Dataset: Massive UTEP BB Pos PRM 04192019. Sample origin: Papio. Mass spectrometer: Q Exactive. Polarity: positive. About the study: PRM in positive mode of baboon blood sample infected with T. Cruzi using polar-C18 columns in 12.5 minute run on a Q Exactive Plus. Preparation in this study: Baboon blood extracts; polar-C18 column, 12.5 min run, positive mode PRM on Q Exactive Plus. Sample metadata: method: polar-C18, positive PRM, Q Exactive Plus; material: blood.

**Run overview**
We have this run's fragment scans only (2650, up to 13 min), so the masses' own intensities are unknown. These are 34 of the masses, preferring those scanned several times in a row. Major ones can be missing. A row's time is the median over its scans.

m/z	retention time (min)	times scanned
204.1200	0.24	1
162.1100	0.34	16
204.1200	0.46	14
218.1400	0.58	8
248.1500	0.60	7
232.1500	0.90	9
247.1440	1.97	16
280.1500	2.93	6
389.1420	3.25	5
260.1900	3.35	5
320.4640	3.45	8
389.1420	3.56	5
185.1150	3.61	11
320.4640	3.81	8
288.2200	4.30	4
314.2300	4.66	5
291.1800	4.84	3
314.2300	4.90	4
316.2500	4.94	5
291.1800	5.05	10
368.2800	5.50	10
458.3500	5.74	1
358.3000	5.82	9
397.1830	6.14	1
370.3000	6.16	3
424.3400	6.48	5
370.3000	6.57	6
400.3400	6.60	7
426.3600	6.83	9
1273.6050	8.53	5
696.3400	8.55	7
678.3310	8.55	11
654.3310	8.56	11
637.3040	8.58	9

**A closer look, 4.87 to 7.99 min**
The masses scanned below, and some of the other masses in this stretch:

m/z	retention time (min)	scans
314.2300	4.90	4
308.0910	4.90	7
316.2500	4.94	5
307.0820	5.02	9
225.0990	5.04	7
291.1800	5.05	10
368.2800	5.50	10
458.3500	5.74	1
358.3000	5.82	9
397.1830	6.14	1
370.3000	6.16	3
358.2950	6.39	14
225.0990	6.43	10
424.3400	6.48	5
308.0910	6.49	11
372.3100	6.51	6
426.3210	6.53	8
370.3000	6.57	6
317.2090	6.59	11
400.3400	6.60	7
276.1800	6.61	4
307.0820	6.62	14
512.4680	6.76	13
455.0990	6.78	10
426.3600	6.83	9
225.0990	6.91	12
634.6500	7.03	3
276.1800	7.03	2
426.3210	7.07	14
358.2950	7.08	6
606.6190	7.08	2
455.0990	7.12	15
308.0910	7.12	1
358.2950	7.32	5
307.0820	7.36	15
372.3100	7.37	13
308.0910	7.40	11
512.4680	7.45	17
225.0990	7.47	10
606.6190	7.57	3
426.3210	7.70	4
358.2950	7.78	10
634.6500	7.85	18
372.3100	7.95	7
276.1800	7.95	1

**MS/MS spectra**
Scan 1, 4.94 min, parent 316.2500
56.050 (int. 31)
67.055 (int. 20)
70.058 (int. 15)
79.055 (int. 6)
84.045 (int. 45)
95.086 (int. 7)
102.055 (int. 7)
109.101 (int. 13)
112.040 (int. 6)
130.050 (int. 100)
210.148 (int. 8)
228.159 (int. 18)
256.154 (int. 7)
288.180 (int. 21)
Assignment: Tentative composition C17H34NO4+. A better scan would help confirm this.

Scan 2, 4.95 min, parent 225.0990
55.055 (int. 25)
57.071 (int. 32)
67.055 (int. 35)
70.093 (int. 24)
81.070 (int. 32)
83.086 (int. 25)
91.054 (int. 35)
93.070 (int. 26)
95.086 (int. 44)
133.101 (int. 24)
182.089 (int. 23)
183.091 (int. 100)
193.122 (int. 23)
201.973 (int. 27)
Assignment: By mass alone: 95.086 C7H11+, 91.054 C7H7+, 81.070 C6H9+, 67.055 C5H7+, 57.071 C4H9+. Commonly read as 91.054 (benzyl or tropylium), though other structures fit.

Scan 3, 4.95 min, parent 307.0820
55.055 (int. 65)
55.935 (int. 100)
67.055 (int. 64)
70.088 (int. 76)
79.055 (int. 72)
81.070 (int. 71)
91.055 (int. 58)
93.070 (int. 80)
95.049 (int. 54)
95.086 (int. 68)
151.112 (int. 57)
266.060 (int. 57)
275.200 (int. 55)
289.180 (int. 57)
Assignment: Tentative composition C16H11N4O3+. This spectrum alone may not be enough to confirm it.

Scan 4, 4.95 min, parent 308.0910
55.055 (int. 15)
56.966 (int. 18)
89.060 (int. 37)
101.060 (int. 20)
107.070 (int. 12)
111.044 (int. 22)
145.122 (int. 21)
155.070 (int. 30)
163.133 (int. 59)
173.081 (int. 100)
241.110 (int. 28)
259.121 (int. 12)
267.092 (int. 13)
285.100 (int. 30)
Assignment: By mass alone: 107.070 C4H11O3+, 89.060 C4H9O2+, 55.055 C4H7+. Commonly read as 89.060 (polyethylene glycol unit), though other structures fit.

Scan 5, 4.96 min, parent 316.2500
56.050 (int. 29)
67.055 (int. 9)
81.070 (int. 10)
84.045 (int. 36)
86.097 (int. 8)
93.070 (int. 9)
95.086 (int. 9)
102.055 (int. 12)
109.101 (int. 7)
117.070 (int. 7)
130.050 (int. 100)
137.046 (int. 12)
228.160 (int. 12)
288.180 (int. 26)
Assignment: Tentative composition C17H34NO4+. A better scan would help confirm this.

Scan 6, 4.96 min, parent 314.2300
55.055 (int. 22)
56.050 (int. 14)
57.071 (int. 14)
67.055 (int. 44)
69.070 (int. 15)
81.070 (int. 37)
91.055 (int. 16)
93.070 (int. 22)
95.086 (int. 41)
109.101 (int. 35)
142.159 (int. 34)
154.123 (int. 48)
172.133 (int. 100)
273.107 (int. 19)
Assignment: Tentative composition C17H32NO4+. A better scan would help confirm this.

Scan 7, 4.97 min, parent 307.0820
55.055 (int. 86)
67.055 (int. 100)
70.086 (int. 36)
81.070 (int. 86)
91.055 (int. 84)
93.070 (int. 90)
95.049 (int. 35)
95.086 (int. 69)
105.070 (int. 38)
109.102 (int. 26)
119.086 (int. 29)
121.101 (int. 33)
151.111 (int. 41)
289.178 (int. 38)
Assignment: Tentative composition C15H15O7+. This spectrum alone may not be enough to confirm it.

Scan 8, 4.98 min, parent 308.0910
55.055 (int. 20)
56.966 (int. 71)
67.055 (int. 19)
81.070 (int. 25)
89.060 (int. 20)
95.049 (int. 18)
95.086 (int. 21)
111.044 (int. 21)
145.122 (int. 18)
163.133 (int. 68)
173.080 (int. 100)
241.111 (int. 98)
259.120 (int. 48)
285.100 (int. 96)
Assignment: By mass alone: 95.086 C7H11+, 89.060 C4H9O2+, 81.070 C6H9+, 67.055 C5H7+, 55.055 C4H7+. Commonly read as 89.060 (polyethylene glycol unit), though other structures fit.

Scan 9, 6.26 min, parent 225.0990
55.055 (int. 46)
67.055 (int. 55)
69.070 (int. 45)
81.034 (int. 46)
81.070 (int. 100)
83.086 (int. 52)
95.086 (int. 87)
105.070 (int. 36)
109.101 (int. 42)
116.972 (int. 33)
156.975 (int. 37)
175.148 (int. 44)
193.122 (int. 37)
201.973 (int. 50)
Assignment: Reads as inorganic or metal-containing ion. A better scan would help confirm this.

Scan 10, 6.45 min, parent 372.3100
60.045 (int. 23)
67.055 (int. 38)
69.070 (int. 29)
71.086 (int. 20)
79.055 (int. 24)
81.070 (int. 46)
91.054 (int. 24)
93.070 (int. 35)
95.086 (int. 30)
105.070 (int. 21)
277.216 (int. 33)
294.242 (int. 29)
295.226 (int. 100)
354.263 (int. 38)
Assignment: Tentative composition C21H42NO4+. A better scan would help confirm this.

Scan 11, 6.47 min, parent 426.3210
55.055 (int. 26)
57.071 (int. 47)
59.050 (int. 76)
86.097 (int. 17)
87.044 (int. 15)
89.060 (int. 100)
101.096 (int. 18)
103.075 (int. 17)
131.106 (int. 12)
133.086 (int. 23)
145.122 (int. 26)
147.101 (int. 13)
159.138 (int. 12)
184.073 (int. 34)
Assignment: Formula candidates: C24H44NO5+, score 0.79. By mass alone: 89.060 C4H9O2+, 86.097 C5H12N+, 59.050 C3H7O+, 57.071 C4H9+, 55.055 C4H7+. Commonly read as 89.060 (polyethylene glycol unit), though other structures fit.

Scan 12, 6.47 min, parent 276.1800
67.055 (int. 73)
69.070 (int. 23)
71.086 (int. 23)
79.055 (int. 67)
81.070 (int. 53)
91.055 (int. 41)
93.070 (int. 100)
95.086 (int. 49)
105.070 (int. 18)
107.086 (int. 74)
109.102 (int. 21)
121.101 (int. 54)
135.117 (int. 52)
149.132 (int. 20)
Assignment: Tentative composition C13H26NO5+.

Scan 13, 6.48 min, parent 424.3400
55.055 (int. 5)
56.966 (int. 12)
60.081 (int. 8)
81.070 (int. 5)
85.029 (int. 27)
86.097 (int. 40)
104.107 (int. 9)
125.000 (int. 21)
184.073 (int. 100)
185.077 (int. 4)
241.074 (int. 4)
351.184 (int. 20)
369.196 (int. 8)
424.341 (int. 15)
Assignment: By mass alone: 104.107 C5H14NO+, 86.097 C5H12N+, 85.029 C4H5O2+, 60.081 C3H10N+, 55.055 C4H7+. Commonly read as 85.029 (the acylcarnitine marker), though other structures fit.

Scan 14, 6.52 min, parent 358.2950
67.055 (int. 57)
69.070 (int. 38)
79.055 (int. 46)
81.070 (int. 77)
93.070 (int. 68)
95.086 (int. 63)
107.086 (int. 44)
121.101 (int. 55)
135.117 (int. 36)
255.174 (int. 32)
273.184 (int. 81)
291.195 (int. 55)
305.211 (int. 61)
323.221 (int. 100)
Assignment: Tentative composition C20H40NO4+. A better scan would help confirm this.

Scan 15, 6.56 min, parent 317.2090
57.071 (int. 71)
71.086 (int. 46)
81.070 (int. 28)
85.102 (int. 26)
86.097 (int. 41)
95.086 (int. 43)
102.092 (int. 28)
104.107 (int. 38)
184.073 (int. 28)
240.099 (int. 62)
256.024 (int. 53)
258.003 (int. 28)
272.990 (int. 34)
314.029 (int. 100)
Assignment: By mass alone: 104.107 C5H14NO+, 95.086 C7H11+, 86.097 C5H12N+, 71.086 C5H11+, 57.071 C4H9+. Commonly read as 104.107 (choline), though other structures fit.

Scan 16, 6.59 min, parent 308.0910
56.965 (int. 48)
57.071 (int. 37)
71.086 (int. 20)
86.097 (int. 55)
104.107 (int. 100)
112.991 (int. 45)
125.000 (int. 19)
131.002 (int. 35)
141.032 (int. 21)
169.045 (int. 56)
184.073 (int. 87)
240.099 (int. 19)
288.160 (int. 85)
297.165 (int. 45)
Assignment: By mass alone: 104.107 C5H14NO+, 86.097 C5H12N+, 71.086 C5H11+, 57.071 C4H9+. Commonly read as 104.107 (choline), though other structures fit.

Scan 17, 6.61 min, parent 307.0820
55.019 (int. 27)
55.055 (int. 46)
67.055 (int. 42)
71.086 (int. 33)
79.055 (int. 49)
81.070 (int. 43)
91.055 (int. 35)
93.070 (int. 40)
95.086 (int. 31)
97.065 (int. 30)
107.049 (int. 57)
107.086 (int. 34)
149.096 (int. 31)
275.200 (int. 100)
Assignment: By mass alone: 93.070 C7H9+, 81.070 C6H9+, 79.055 C6H7+, 67.055 C5H7+, 55.055 C4H7+.

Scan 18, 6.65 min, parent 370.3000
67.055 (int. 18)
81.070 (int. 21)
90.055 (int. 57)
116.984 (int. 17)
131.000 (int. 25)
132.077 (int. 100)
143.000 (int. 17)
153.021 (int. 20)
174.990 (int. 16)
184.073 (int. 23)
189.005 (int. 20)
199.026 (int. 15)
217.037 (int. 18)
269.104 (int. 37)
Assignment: By mass alone: 90.055 C3H8NO2+, 81.070 C6H9+, 67.055 C5H7+.

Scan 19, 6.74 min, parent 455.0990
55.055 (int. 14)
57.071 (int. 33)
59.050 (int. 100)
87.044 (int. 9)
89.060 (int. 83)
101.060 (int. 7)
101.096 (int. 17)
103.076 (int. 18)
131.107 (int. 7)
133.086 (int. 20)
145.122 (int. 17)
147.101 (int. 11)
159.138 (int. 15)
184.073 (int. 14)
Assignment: Formula candidates: C20H23O10S+, score 0.34. By mass alone: 89.060 C4H9O2+, 87.044 C4H7O2+, 59.050 C3H7O+, 57.071 C4H9+, 55.055 C4H7+. Commonly read as 89.060 (polyethylene glycol unit), though other structures fit.

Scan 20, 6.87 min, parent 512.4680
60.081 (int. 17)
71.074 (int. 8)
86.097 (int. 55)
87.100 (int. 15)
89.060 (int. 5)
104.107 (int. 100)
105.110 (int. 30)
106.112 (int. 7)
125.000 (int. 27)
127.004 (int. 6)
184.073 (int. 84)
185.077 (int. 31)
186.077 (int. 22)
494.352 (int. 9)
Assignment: By mass alone: 127.004 C5H3O4+, 104.107 C5H14NO+, 89.060 C4H9O2+, 86.097 C5H12N+, 60.081 C3H10N+. Commonly read as 104.107 (choline), though other structures fit.

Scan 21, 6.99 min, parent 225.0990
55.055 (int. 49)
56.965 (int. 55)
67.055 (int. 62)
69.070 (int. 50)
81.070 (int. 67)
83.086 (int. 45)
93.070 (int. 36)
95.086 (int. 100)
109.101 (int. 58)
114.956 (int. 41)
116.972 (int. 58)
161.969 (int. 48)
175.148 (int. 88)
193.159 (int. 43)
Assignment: Reads as inorganic or metal-containing ion. A better scan would help confirm this.

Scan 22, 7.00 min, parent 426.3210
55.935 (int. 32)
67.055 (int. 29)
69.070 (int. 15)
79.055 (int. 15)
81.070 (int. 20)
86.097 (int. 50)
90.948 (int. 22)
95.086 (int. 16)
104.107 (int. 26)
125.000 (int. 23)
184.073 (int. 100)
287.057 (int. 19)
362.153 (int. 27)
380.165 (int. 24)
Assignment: By mass alone: 104.107 C5H14NO+, 95.086 C7H11+, 86.097 C5H12N+, 81.070 C6H9+, 67.055 C5H7+. Commonly read as 104.107 (choline), though other structures fit.

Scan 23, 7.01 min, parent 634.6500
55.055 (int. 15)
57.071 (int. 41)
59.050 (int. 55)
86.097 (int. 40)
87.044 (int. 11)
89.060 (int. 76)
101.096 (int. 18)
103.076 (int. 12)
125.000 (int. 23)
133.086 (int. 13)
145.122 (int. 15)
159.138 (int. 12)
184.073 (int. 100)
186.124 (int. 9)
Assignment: By mass alone: 89.060 C4H9O2+, 86.097 C5H12N+, 59.050 C3H7O+, 57.071 C4H9+, 55.055 C4H7+. Commonly read as 89.060 (polyethylene glycol unit), though other structures fit.

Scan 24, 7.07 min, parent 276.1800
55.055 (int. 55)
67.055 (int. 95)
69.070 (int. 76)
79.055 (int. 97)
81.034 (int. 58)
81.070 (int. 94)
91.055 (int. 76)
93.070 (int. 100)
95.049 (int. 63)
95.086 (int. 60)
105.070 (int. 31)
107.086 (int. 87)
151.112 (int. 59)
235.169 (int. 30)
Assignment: Tentative composition C13H26NO5+.

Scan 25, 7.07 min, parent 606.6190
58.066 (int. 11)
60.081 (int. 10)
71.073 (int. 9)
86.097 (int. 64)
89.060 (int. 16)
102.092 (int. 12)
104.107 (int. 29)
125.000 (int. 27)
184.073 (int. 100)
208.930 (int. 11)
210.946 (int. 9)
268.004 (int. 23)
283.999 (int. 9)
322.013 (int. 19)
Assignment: By mass alone: 104.107 C5H14NO+, 89.060 C4H9O2+, 86.097 C5H12N+, 60.081 C3H10N+, 58.066 C3H8N+. Commonly read as 104.107 (choline), 89.060 (polyethylene glycol unit), though other structures fit.

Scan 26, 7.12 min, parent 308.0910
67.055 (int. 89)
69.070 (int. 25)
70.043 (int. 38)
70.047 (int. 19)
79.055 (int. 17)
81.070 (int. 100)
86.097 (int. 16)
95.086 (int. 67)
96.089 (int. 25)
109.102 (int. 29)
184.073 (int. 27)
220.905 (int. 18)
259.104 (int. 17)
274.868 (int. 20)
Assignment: Formula candidates: C18H14NO4+, score 0.52; C10H18N3O6S+, score 0.09. By mass alone: 109.102 C8H13+, 95.086 C7H11+, 81.070 C6H9+, 69.070 C5H9+, 67.055 C5H7+.

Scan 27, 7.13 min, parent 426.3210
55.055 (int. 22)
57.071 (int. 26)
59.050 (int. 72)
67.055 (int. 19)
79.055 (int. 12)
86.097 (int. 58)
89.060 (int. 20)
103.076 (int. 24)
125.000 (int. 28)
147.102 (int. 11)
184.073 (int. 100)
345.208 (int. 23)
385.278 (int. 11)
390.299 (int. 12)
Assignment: Mass differences fit 2 H2O to 390.299. By mass alone: 89.060 C4H9O2+, 86.097 C5H12N+, 59.050 C3H7O+, 57.071 C4H9+, 55.055 C4H7+. Commonly read as 89.060 (polyethylene glycol unit), though other structures fit.

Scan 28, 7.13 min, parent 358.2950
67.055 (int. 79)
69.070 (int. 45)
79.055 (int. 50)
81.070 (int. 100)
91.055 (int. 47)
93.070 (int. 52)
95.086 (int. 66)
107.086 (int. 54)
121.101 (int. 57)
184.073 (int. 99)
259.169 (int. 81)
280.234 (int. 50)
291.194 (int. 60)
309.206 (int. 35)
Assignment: By mass alone: 107.086 C8H11+, 95.086 C7H11+, 93.070 C7H9+, 81.070 C6H9+, 67.055 C5H7+.

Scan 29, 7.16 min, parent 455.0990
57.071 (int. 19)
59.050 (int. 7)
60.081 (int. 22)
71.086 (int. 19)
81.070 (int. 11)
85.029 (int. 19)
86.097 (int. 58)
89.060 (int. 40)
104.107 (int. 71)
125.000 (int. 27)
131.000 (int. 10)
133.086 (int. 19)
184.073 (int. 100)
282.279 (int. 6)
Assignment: By mass alone: 104.107 C5H14NO+, 89.060 C4H9O2+, 86.097 C5H12N+, 71.086 C5H11+, 60.081 C3H10N+. Commonly read as 104.107 (choline), 89.060 (polyethylene glycol unit), though other structures fit.

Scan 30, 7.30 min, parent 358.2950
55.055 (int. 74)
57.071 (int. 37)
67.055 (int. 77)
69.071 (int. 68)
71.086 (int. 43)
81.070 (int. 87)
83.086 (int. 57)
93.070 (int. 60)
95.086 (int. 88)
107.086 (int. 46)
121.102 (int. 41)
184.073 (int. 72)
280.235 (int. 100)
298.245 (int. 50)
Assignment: By mass alone: 95.086 C7H11+, 81.070 C6H9+, 69.071 C5H9+, 67.055 C5H7+, 55.055 C4H7+.

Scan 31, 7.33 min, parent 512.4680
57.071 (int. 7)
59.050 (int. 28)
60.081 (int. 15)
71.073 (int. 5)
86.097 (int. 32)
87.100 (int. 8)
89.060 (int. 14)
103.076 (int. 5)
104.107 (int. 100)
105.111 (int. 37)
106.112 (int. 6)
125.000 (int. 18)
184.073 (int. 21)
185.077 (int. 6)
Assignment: By mass alone: 104.107 C5H14NO+, 89.060 C4H9O2+, 86.097 C5H12N+, 60.081 C3H10N+, 59.050 C3H7O+. Commonly read as 104.107 (choline), though other structures fit.

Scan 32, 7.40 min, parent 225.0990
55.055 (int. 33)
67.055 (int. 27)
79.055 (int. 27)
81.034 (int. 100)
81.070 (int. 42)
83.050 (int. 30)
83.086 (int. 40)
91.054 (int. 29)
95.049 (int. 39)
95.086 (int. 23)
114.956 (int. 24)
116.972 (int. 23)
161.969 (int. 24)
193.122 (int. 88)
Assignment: Reads as inorganic or metal-containing ion. A better scan would help confirm this.

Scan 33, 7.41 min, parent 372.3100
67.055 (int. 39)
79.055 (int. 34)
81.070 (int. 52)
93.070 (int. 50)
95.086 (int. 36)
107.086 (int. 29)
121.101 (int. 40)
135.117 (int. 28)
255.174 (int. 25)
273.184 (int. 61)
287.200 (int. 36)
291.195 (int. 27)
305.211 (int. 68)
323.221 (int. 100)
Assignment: Tentative composition C21H42NO4+. A better scan would help confirm this.

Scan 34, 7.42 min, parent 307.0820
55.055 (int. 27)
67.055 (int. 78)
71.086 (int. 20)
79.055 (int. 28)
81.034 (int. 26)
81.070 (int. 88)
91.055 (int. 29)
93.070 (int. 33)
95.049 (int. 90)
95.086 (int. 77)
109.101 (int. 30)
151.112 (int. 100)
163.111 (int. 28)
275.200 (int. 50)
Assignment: Formula candidates: C15H15O7+, score 0.60. By mass alone: 109.101 C8H13+, 95.086 C7H11+, 93.070 C7H9+, 81.070 C6H9+, 67.055 C5H7+.

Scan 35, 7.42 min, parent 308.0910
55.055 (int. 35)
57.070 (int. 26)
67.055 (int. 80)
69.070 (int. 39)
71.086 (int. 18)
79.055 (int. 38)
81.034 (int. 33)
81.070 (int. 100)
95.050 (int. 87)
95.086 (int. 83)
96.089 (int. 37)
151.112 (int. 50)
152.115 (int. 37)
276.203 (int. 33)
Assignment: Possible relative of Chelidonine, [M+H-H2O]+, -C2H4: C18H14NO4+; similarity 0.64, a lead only. Formula candidates: C10H18N3O6S+, score 0.08. By mass alone: 95.086 C7H11+, 81.070 C6H9+, 79.055 C6H7+, 69.070 C5H9+, 67.055 C5H7+.

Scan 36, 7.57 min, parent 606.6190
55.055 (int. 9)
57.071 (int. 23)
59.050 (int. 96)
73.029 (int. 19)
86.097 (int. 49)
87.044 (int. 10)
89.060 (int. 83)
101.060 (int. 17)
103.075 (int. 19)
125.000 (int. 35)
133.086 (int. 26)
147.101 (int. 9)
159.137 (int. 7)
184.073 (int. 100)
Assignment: By mass alone: 89.060 C4H9O2+, 86.097 C5H12N+, 73.029 C3H5O2+, 59.050 C3H7O+, 57.071 C4H9+. Commonly read as 89.060 (polyethylene glycol unit), though other structures fit.

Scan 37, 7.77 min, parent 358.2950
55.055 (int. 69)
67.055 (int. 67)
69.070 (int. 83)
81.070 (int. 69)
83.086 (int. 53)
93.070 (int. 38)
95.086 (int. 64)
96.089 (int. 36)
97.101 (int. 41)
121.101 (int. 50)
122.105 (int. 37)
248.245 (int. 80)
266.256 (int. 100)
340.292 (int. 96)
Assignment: Tentative composition C20H40NO4+. A better scan would help confirm this.

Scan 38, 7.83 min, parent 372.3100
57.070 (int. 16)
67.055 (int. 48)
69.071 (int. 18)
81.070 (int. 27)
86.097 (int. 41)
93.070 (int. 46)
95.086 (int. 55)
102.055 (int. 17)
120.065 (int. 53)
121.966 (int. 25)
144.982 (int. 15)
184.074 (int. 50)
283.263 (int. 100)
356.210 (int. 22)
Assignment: Formula candidates: C21H42NO4+, score 0.61. By mass alone: 120.065 C4H10NO3+, 95.086 C7H11+, 93.070 C7H9+, 86.097 C5H12N+, 67.055 C5H7+.

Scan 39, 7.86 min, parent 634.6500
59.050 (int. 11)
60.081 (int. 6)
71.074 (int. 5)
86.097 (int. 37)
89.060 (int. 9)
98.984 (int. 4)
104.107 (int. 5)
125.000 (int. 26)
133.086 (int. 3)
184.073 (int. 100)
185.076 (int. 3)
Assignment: By mass alone: 104.107 C5H14NO+, 89.060 C4H9O2+, 86.097 C5H12N+, 60.081 C3H10N+, 59.050 C3H7O+.

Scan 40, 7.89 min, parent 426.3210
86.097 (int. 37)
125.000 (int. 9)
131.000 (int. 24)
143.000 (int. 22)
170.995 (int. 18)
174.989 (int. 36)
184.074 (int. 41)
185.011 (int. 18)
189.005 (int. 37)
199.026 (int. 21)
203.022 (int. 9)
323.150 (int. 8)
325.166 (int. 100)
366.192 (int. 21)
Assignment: By mass alone: 86.097 C5H12N+.

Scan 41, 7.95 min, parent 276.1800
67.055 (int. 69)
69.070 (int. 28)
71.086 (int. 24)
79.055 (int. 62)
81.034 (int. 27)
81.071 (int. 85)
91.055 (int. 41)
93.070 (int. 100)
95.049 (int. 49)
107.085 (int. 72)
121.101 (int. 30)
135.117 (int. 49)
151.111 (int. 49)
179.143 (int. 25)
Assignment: Tentative composition C13H26NO5+.

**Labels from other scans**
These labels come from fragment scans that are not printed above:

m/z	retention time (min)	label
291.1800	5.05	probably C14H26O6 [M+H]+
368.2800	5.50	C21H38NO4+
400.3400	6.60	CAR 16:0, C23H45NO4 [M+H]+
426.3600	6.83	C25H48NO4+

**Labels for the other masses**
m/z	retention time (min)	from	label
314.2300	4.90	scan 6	tentatively C17H32NO4+
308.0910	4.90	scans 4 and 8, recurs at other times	no label (perhaps background, or a peak's tail)
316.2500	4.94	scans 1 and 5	tentatively C17H34NO4+
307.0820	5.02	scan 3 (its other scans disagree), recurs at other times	tentatively C16H11N4O3+ (perhaps background, or a peak's tail)
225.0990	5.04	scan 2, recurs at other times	no label (perhaps background, or a peak's tail)
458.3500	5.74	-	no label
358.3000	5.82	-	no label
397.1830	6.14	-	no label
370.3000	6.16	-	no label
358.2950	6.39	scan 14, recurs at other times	tentatively C20H40NO4+ (perhaps background, or a peak's tail)
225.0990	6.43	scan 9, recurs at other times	probably an inorganic or metal-containing ion (perhaps background, or a peak's tail)
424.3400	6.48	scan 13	no label
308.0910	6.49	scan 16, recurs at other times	no label (perhaps background, or a peak's tail)
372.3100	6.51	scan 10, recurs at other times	tentatively C21H42NO4+ (perhaps background, or a peak's tail)
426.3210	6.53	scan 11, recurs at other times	no label (perhaps background, or a peak's tail)
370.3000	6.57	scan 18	no label
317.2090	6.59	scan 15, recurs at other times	no label (perhaps background, or a peak's tail)
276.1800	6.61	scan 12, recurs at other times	tentatively C13H26NO5+ (perhaps background, or a peak's tail)
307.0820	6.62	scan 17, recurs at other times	no label (perhaps background, or a peak's tail)
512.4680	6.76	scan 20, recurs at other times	no label (perhaps background, or a peak's tail)
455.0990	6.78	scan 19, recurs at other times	no label (perhaps background, or a peak's tail)
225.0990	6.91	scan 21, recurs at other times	probably an inorganic or metal-containing ion (perhaps background, or a peak's tail)
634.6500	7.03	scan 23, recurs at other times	no label (perhaps background, or a peak's tail)
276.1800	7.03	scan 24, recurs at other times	tentatively C13H26NO5+ (perhaps background, or a peak's tail)
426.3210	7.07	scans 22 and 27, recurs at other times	no label (perhaps background, or a peak's tail)
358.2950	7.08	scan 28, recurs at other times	no label (perhaps background, or a peak's tail)
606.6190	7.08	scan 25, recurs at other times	no label (perhaps background, or a peak's tail)
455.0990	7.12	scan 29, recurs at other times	no label (perhaps background, or a peak's tail)
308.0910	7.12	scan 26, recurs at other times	no label (perhaps background, or a peak's tail)
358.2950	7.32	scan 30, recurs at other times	no label (perhaps background, or a peak's tail)
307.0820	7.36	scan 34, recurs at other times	no label (perhaps background, or a peak's tail)
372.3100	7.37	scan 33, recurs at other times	tentatively C21H42NO4+ (perhaps background, or a peak's tail)
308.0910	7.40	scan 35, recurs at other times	no label (perhaps background, or a peak's tail)
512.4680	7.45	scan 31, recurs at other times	no label (perhaps background, or a peak's tail)
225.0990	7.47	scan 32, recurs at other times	probably an inorganic or metal-containing ion (perhaps background, or a peak's tail)
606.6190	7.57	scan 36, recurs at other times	no label (perhaps background, or a peak's tail)
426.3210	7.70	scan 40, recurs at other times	no label (perhaps background, or a peak's tail)
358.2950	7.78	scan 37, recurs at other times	tentatively C20H40NO4+ (perhaps background, or a peak's tail)
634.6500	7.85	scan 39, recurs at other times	no label (perhaps background, or a peak's tail)
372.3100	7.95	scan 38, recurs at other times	no label (perhaps background, or a peak's tail)
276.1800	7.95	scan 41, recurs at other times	tentatively C13H26NO5+ (perhaps background, or a peak's tail)